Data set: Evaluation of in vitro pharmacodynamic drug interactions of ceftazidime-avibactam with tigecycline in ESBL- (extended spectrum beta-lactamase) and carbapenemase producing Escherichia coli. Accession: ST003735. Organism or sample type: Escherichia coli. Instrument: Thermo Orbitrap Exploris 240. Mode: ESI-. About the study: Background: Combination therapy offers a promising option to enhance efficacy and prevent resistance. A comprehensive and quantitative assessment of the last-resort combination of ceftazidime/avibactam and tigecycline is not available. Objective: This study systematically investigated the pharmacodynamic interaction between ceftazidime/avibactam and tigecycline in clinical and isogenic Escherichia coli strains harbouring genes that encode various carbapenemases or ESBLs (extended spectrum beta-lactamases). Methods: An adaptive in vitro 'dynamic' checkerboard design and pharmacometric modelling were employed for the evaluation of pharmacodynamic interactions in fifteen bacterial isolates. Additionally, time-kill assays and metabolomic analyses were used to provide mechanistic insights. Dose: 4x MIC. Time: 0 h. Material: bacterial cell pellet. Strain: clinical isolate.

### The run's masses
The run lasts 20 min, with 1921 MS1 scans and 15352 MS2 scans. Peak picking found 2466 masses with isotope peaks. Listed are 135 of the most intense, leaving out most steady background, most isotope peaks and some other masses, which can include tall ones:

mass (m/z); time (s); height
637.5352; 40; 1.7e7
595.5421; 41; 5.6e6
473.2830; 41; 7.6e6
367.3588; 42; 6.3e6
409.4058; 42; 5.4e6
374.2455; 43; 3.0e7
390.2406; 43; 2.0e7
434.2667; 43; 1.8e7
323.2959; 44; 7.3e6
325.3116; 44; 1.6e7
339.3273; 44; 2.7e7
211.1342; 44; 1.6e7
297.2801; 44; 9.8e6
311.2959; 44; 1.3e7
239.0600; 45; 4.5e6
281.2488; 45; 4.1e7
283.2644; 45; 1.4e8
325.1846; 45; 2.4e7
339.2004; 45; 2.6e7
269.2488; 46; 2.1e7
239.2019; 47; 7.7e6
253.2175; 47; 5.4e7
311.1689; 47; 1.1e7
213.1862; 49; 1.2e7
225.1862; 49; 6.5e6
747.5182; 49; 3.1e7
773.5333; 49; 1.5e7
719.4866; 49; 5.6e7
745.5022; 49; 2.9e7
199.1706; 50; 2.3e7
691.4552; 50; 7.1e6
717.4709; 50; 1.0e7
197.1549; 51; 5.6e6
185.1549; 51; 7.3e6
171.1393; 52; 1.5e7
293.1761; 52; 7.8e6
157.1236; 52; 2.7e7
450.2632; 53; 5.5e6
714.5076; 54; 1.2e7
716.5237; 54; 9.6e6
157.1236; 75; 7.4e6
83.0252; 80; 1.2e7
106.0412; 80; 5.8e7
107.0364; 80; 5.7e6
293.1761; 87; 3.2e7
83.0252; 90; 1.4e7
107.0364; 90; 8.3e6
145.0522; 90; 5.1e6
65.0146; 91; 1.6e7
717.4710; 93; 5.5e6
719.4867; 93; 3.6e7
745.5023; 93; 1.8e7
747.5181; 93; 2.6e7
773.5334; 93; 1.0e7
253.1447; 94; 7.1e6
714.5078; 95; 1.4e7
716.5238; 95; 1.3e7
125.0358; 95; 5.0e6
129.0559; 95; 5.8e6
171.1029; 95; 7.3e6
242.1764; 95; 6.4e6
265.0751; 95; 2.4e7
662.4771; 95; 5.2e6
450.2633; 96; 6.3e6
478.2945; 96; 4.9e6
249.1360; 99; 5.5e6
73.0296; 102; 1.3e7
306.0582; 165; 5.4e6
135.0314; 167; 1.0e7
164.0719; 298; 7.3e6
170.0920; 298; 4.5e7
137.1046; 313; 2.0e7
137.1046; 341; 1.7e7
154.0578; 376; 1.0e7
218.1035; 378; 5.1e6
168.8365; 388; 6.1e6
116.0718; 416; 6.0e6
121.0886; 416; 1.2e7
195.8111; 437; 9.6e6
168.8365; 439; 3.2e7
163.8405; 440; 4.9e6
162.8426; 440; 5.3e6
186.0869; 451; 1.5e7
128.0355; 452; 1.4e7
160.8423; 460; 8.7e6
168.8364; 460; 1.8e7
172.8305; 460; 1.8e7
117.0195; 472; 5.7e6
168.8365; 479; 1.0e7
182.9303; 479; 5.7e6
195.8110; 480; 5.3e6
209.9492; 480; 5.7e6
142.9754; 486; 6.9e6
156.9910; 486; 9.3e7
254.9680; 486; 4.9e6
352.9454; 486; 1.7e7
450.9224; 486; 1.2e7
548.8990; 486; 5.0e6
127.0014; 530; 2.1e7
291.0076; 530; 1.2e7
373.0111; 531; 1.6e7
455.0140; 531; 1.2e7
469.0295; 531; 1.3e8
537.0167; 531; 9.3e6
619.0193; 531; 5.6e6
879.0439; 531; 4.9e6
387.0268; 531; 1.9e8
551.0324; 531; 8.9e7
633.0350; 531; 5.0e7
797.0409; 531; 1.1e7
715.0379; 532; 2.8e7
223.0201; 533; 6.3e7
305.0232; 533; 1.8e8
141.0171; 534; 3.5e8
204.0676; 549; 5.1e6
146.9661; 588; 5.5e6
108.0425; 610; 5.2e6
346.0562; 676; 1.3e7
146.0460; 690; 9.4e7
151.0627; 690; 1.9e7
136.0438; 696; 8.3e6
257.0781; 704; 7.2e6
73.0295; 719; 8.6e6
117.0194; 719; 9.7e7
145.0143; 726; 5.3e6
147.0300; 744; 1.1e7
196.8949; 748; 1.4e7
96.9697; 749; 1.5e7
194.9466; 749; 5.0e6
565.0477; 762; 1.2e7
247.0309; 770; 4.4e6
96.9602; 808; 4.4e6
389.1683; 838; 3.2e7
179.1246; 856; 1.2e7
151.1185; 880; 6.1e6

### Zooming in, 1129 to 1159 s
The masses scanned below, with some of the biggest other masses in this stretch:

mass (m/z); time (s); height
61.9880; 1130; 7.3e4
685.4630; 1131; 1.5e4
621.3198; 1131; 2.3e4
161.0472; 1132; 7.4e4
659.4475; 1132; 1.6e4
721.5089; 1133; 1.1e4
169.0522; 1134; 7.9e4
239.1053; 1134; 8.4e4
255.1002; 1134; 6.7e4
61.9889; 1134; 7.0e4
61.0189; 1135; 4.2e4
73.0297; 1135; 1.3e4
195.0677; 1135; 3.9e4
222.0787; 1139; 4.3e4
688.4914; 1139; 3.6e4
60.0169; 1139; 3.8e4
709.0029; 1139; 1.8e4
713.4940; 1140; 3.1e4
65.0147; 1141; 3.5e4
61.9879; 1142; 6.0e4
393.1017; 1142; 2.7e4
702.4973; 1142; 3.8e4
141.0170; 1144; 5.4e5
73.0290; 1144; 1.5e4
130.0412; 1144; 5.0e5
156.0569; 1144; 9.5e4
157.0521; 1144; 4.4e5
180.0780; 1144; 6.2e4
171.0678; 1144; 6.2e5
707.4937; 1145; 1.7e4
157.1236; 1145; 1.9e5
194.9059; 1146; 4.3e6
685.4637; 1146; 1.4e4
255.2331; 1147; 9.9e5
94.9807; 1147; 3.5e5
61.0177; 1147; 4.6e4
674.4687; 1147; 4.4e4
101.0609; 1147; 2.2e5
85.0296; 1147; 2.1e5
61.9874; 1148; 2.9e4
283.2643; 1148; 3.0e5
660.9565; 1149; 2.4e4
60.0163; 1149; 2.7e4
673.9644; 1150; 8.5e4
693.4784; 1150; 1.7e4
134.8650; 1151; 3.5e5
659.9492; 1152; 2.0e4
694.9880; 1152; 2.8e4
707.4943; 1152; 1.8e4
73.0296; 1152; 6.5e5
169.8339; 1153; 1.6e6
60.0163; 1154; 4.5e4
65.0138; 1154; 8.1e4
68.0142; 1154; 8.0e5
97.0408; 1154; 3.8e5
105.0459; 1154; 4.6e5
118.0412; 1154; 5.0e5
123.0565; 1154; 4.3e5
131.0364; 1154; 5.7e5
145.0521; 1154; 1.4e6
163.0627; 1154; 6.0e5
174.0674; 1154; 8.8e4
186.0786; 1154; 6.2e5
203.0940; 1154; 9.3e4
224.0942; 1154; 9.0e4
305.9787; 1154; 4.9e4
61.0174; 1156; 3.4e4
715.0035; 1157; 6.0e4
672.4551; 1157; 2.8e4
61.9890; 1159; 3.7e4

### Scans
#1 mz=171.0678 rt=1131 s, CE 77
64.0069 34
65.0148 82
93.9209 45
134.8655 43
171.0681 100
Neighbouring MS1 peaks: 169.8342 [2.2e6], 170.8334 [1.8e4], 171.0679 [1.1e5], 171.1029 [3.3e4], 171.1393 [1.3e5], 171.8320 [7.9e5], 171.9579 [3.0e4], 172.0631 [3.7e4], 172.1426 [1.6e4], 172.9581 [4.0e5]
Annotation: C9H7N4-; most likely C9H8N4 as [M-H]-. No structure assigned. The spectrum may be mixed.
Ranked candidates for C9H8N4 [M-H]-:
- 3-amino-5-methylcyclopent-2-ene-1,1,2-tricarbonitrile, CC1CC(N)=C(C#N)C1(C#N)C#N 14%
- 1H-imidazol-2-yl(phenyl)diazene, c1ccc(N=Nc2ncc[nH]2)cc1 5%
- C=C1CC(C)=NC(C#N)=C(C#N)N1 4%
- something else 77%
Assigned peaks:
- 64.0069 = C3N2-•
- 65.0148 = C3HN2-
- 171.0681 = C9H7N4- precursor

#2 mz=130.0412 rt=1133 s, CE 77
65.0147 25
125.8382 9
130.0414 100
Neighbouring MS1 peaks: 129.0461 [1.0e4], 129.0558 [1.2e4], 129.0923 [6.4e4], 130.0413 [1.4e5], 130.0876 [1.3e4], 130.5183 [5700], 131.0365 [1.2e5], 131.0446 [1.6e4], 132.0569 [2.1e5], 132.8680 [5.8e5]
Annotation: C7H4N3-; most likely C7H5N3 as [M-H]-. No structure assigned. A better scan would help confirm this.
Ranked candidates for C7H5N3 [M-H]-:
- 2,5,8-triazabicyclo[5.3.0]deca-1,3,4,6,9-pentaene, C1=CN=c2cc[nH]c2=CN=1 8%
- 3,4,8-triazabicyclo[5.3.0]deca-1(7),2,4,5,9-pentaene, C1=Cc2[nH]ccc2C=NN=1 4%
- 1,4,9-triazabicyclo[5.3.0]deca-2,3,5,7,9-pentaene, C1=Cn2cncc2C=CN=1 4%
- something else 84%
Assigned peaks:
- 65.0147 = C3HN2- loss of C4H3N
- 130.0414 = C7H4N3- precursor

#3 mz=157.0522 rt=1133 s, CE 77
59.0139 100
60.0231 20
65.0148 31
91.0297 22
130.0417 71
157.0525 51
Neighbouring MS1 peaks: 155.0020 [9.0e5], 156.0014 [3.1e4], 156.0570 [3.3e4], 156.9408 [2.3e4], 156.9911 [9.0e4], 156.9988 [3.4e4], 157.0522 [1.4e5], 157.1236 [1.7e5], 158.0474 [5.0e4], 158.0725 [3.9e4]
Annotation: The ion is C8H5N4-. The spectrum may be mixed.
Assigned peaks:
- 65.0148 = C3HN2- loss of C5H4N2
- 91.0297 = C5H3N2- loss of C3H2N2
- 130.0417 = C7H4N3- loss of HCN
- 157.0525 = C8H5N4- precursor

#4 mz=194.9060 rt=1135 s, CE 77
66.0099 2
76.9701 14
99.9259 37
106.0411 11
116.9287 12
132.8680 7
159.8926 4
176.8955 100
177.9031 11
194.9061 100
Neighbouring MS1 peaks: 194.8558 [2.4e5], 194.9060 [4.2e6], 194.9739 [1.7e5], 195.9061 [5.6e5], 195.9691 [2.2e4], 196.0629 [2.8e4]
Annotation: Reads as inorganic or metal-containing ion.

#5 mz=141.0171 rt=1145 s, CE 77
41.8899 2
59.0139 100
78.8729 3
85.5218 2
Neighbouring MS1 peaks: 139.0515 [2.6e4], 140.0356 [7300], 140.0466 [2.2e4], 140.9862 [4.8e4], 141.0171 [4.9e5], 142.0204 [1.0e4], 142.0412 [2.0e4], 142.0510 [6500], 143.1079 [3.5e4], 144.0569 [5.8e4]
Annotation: Best ion formula, uncertain: C4H6NaO4-. Another ion of the same compound would help confirm this.
Assigned peaks:
- 59.0139 = C2H3O2- loss of C2H3NaO2

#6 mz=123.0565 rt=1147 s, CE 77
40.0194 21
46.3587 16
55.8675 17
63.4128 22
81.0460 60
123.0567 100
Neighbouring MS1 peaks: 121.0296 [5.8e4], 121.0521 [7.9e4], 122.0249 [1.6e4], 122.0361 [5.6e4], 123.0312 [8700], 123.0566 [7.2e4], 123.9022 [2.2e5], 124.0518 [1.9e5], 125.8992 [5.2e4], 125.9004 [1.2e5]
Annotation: C6H7N2O-; most likely C6H8N2O as [M-H]-. No structure assigned.
Assigned peaks:
- 40.0194 = C2H2N- loss of C4H5NO
- 81.0460 = C4H5N2- loss of C2H2O
- 123.0567 = C6H7N2O- precursor

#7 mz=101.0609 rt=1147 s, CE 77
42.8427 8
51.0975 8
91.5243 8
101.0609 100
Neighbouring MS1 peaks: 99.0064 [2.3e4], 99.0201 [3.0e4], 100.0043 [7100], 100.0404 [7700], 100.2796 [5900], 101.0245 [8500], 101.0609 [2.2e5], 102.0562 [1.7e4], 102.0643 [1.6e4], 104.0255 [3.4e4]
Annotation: The ion is C5H9O2-. A better scan would help confirm this.

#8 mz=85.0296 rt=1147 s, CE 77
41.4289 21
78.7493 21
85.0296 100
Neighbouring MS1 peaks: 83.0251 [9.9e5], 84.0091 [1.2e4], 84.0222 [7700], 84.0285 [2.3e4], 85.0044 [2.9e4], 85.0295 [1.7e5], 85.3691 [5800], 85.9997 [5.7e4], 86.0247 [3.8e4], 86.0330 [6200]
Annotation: Best ion formula, uncertain: C4H5O2-. A better scan would help confirm this.

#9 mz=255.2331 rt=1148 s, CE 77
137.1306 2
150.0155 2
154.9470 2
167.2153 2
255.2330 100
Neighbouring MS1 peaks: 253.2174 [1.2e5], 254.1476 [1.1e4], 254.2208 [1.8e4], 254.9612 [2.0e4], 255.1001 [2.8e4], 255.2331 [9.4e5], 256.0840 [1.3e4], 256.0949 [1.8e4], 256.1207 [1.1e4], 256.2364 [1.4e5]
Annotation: The ion is C16H31O2-.

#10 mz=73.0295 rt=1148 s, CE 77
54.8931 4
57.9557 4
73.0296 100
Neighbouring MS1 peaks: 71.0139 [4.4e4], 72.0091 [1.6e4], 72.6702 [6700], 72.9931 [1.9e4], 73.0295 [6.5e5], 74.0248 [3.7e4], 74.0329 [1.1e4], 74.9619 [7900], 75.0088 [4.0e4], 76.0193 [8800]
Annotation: Best ion formula, uncertain: C3H5O2-. A better scan would help confirm this.

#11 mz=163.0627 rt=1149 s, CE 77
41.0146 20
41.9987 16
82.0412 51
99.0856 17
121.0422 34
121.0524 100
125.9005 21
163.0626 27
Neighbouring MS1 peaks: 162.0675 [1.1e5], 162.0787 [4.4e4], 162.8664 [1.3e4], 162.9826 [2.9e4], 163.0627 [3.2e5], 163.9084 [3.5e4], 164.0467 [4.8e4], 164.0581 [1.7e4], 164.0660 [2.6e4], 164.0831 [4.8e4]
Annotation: C7H7N4O-; most likely C7H8N4O as [M-H]-. No structure assigned.
Ranked candidates for C7H8N4O [M-H]-:
- 2,5-dimethyl-1H-[1,2,4]triazolo[1,5-a]pyrimidin-7-one, Cc1cc(=O)n2[nH]c(C)nc2n1 11%
- 5-methyl-3-(5-methyl-1H-1,2,4-triazol-3-yl)-1,2-oxazole, Cc1nc(-c2cc(C)on2)n[nH]1 3%
- something else 86%
Assigned peaks:
- 41.9987 = CNO-
- 82.0412 = C3H4N3- loss of C4H3NO
- 121.0524 = C5H5N4- loss of C2H2O
- 163.0626 = C7H7N4O- precursor

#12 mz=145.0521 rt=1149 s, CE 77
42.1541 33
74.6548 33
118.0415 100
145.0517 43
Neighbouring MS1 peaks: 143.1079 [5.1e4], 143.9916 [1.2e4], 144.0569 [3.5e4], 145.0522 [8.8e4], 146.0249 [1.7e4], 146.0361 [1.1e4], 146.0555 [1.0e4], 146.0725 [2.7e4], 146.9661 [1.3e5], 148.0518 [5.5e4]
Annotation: The ion is C7H5N4-. A better scan would help confirm this.
Assigned peaks:
- 118.0415 = C6H4N3- loss of HCN
- 145.0517 = C7H5N4- precursor

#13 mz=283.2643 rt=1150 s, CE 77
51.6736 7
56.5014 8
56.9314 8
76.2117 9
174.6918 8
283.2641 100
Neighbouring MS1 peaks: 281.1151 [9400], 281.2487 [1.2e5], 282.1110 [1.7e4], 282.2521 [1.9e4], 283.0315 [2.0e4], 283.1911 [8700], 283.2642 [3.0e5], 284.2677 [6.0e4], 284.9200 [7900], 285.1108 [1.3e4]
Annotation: The ion is C18H35O2-. A better scan would help confirm this.

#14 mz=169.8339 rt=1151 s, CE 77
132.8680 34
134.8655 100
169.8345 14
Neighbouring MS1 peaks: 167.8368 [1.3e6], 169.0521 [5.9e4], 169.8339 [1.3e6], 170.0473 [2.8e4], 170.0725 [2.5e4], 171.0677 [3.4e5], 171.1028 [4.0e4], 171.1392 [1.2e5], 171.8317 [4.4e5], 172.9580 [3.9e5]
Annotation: Reads as inorganic or metal-containing ion. A better scan would help confirm this.

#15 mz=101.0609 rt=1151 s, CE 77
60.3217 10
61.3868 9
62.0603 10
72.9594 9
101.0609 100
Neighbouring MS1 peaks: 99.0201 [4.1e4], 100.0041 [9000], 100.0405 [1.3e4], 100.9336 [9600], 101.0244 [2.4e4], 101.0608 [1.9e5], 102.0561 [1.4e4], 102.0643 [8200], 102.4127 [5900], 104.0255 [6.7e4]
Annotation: The ion is C5H9O2-. A better scan would help confirm this.

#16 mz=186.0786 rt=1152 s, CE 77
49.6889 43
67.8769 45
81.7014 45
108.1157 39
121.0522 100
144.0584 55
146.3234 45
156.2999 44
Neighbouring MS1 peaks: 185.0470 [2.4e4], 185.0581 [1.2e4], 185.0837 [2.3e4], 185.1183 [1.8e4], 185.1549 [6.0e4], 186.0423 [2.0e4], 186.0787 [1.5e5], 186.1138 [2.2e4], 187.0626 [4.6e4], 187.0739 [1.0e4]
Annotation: C9H8N5-; most likely C9H9N5 as [M-H]-. No structure assigned. Some main peaks are unassigned, so the spectrum may be mixed.

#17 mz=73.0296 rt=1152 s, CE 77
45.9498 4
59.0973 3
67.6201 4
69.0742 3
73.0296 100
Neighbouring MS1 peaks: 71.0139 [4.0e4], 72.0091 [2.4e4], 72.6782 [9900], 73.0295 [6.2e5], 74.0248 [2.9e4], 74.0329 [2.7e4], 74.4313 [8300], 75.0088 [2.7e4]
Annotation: Best ion formula, uncertain: C3H5O2-. A better scan would help confirm this.

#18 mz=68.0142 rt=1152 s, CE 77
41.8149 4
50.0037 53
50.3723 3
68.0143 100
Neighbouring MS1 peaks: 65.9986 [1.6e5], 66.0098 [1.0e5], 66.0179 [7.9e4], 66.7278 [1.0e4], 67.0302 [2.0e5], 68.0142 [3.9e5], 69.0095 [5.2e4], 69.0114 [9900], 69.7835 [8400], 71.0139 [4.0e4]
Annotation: C3H2NO-; most likely C3H3NO as [M-H]-. No structure assigned. A better scan would help confirm this.
Assigned peaks:
- 50.0037 = C3N- loss of H2O
- 68.0143 = C3H2NO- precursor

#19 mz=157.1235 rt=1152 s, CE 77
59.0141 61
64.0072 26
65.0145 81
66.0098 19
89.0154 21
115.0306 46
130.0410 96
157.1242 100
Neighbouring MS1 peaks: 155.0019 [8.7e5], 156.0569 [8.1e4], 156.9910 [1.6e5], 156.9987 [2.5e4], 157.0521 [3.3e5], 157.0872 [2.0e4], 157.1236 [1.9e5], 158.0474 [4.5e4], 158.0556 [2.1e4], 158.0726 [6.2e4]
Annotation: C9H17O2-; most likely C9H18O2 as [M-H]-. No structure assigned. The spectrum may be mixed.

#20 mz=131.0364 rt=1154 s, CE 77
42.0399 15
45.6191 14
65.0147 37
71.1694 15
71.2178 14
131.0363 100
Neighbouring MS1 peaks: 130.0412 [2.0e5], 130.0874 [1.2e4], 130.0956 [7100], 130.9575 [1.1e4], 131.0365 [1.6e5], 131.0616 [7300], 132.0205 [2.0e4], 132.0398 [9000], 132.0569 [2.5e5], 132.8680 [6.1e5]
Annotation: The ion is C6H3N4-. A better scan would help confirm this.

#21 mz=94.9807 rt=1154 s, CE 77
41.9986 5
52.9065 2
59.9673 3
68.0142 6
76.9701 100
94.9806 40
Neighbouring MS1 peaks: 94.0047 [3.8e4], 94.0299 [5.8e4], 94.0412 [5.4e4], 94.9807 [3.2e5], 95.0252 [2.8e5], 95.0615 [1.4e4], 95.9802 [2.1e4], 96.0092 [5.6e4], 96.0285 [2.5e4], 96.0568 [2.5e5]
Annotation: The ion is CH3O3S-. A better scan would help confirm this.
Ranked candidates for CH4O3S [M-H]-:
- Methanesulfonic acid, CS(=O)(=O)O 22%
- C=S(=O)(O)O 5%
- something else 73%
Assigned peaks:
- 76.9701 = CHO2S- loss of H2O
- 94.9806 = CH3O3S- precursor

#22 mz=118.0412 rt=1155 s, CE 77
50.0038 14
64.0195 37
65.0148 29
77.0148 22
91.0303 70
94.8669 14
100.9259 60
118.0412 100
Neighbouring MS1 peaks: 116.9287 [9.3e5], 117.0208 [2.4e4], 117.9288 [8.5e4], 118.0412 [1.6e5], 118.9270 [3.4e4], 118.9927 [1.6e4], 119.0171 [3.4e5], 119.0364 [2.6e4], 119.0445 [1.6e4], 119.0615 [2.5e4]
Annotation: Precursor loses HCN to 91.0303. Formula: undetermined. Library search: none.

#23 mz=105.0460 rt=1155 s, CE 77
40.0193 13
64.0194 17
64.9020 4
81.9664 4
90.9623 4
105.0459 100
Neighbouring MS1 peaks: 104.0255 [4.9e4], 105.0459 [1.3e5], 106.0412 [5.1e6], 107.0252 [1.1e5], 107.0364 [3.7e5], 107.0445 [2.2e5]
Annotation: C6H5N2-; most likely C6H6N2 as [M-H]-. No structure assigned.
Assigned peaks:
- 40.0193 = C2H2N- loss of C4H3N
- 64.0194 = C4H2N- loss of C2H3N
- 105.0459 = C6H5N2- precursor

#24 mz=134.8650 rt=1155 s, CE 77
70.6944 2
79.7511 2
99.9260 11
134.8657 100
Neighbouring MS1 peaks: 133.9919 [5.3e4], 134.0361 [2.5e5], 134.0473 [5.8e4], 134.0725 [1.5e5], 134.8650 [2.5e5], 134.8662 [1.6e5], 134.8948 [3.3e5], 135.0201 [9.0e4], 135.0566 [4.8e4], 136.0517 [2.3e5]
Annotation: Reads as inorganic or metal-containing ion. A better scan would help confirm this. The spectrum may be mixed.

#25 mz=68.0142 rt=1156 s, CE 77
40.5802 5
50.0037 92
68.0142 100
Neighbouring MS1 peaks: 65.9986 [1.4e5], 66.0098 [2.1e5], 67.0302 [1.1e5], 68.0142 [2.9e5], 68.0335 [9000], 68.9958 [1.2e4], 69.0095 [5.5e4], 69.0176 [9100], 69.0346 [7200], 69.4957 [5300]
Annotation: C3H2NO-; most likely C3H3NO as [M-H]-. No structure assigned. A better scan would help confirm this.
Assigned peaks:
- 50.0037 = C3N- loss of H2O
- 68.0142 = C3H2NO- precursor

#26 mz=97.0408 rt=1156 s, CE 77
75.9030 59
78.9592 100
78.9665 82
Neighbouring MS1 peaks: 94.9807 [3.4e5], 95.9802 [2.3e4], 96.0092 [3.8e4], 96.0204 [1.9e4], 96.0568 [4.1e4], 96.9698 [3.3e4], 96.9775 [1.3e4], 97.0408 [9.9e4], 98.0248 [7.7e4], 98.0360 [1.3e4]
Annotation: Best ion formula, uncertain: C4H5N2O-. Some main peaks are unassigned, so the spectrum may be mixed.

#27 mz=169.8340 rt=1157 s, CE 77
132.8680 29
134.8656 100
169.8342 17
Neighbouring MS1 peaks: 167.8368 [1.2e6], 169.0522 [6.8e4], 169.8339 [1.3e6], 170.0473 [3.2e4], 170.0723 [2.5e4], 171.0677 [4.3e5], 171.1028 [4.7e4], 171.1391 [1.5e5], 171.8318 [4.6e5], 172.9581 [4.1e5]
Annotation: Reads as inorganic or metal-containing ion. A better scan would help confirm this.

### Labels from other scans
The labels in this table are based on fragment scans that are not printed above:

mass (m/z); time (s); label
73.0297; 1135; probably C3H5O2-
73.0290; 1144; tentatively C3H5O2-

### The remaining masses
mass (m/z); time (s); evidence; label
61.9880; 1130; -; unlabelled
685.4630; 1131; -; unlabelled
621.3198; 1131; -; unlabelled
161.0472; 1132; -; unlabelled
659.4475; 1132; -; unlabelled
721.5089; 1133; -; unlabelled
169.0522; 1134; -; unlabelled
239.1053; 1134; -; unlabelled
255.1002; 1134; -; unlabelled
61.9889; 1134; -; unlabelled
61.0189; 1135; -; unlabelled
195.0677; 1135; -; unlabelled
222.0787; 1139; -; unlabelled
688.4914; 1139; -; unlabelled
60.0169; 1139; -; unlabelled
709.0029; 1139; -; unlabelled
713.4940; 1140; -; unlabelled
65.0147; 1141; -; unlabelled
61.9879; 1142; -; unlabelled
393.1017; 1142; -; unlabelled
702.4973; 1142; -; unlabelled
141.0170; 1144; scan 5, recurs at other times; tentatively C4H6NaO4- (perhaps background, or a peak's tail)
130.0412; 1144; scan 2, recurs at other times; probably C7H5N3 [M-H]- (perhaps background, or a peak's tail)
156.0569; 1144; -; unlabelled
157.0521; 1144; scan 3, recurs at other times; C8H5N4- (the spectrum may be mixed) (perhaps background, or a peak's tail)
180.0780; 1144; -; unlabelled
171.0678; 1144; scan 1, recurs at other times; probably C9H8N4 [M-H]- (the spectrum may be mixed) (perhaps background, or a peak's tail)
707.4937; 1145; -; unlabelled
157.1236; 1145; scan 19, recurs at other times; probably C9H18O2 [M-H]- (the spectrum may be mixed) (perhaps background, or a peak's tail)
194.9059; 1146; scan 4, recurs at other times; probably an inorganic or metal-containing ion (perhaps background, or a peak's tail)
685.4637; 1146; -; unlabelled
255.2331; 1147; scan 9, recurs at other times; probably C16H31O2- (perhaps background, or a peak's tail)
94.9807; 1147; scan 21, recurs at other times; probably CH3O3S- (perhaps background, or a peak's tail)
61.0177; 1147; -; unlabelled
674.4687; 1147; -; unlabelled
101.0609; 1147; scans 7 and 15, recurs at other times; probably C5H9O2- (perhaps background, or a peak's tail)
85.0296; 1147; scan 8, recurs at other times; tentatively C4H5O2- (perhaps background, or a peak's tail)
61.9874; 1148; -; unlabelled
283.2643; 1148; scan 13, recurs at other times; probably C18H35O2- (perhaps background, or a peak's tail)
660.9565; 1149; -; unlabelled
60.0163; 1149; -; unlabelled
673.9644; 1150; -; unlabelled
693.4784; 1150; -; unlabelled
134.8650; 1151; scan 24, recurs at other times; probably an inorganic or metal-containing ion (perhaps background, or a peak's tail)
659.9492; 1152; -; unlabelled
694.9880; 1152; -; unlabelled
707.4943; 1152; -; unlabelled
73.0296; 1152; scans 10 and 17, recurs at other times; tentatively C3H5O2- (perhaps background, or a peak's tail)
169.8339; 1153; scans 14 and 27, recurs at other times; probably an inorganic or metal-containing ion (perhaps background, or a peak's tail)
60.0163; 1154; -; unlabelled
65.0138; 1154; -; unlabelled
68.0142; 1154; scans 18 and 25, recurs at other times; probably C3H3NO [M-H]- (perhaps background, or a peak's tail)
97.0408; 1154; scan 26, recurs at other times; tentatively C4H5N2O- (the spectrum may be mixed) (perhaps background, or a peak's tail)
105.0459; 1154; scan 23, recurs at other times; probably C6H6N2 [M-H]- (perhaps background, or a peak's tail)
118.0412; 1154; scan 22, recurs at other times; unlabelled (perhaps background, or a peak's tail)
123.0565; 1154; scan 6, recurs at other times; probably C6H8N2O [M-H]- (perhaps background, or a peak's tail)
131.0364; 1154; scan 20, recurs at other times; probably C6H3N4- (perhaps background, or a peak's tail)
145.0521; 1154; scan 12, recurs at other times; probably C7H5N4- (perhaps background, or a peak's tail)
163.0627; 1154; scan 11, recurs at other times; probably C7H8N4O [M-H]- (perhaps background, or a peak's tail)
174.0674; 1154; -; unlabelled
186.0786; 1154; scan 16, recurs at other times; probably C9H9N5 [M-H]- (the spectrum may be mixed) (perhaps background, or a peak's tail)
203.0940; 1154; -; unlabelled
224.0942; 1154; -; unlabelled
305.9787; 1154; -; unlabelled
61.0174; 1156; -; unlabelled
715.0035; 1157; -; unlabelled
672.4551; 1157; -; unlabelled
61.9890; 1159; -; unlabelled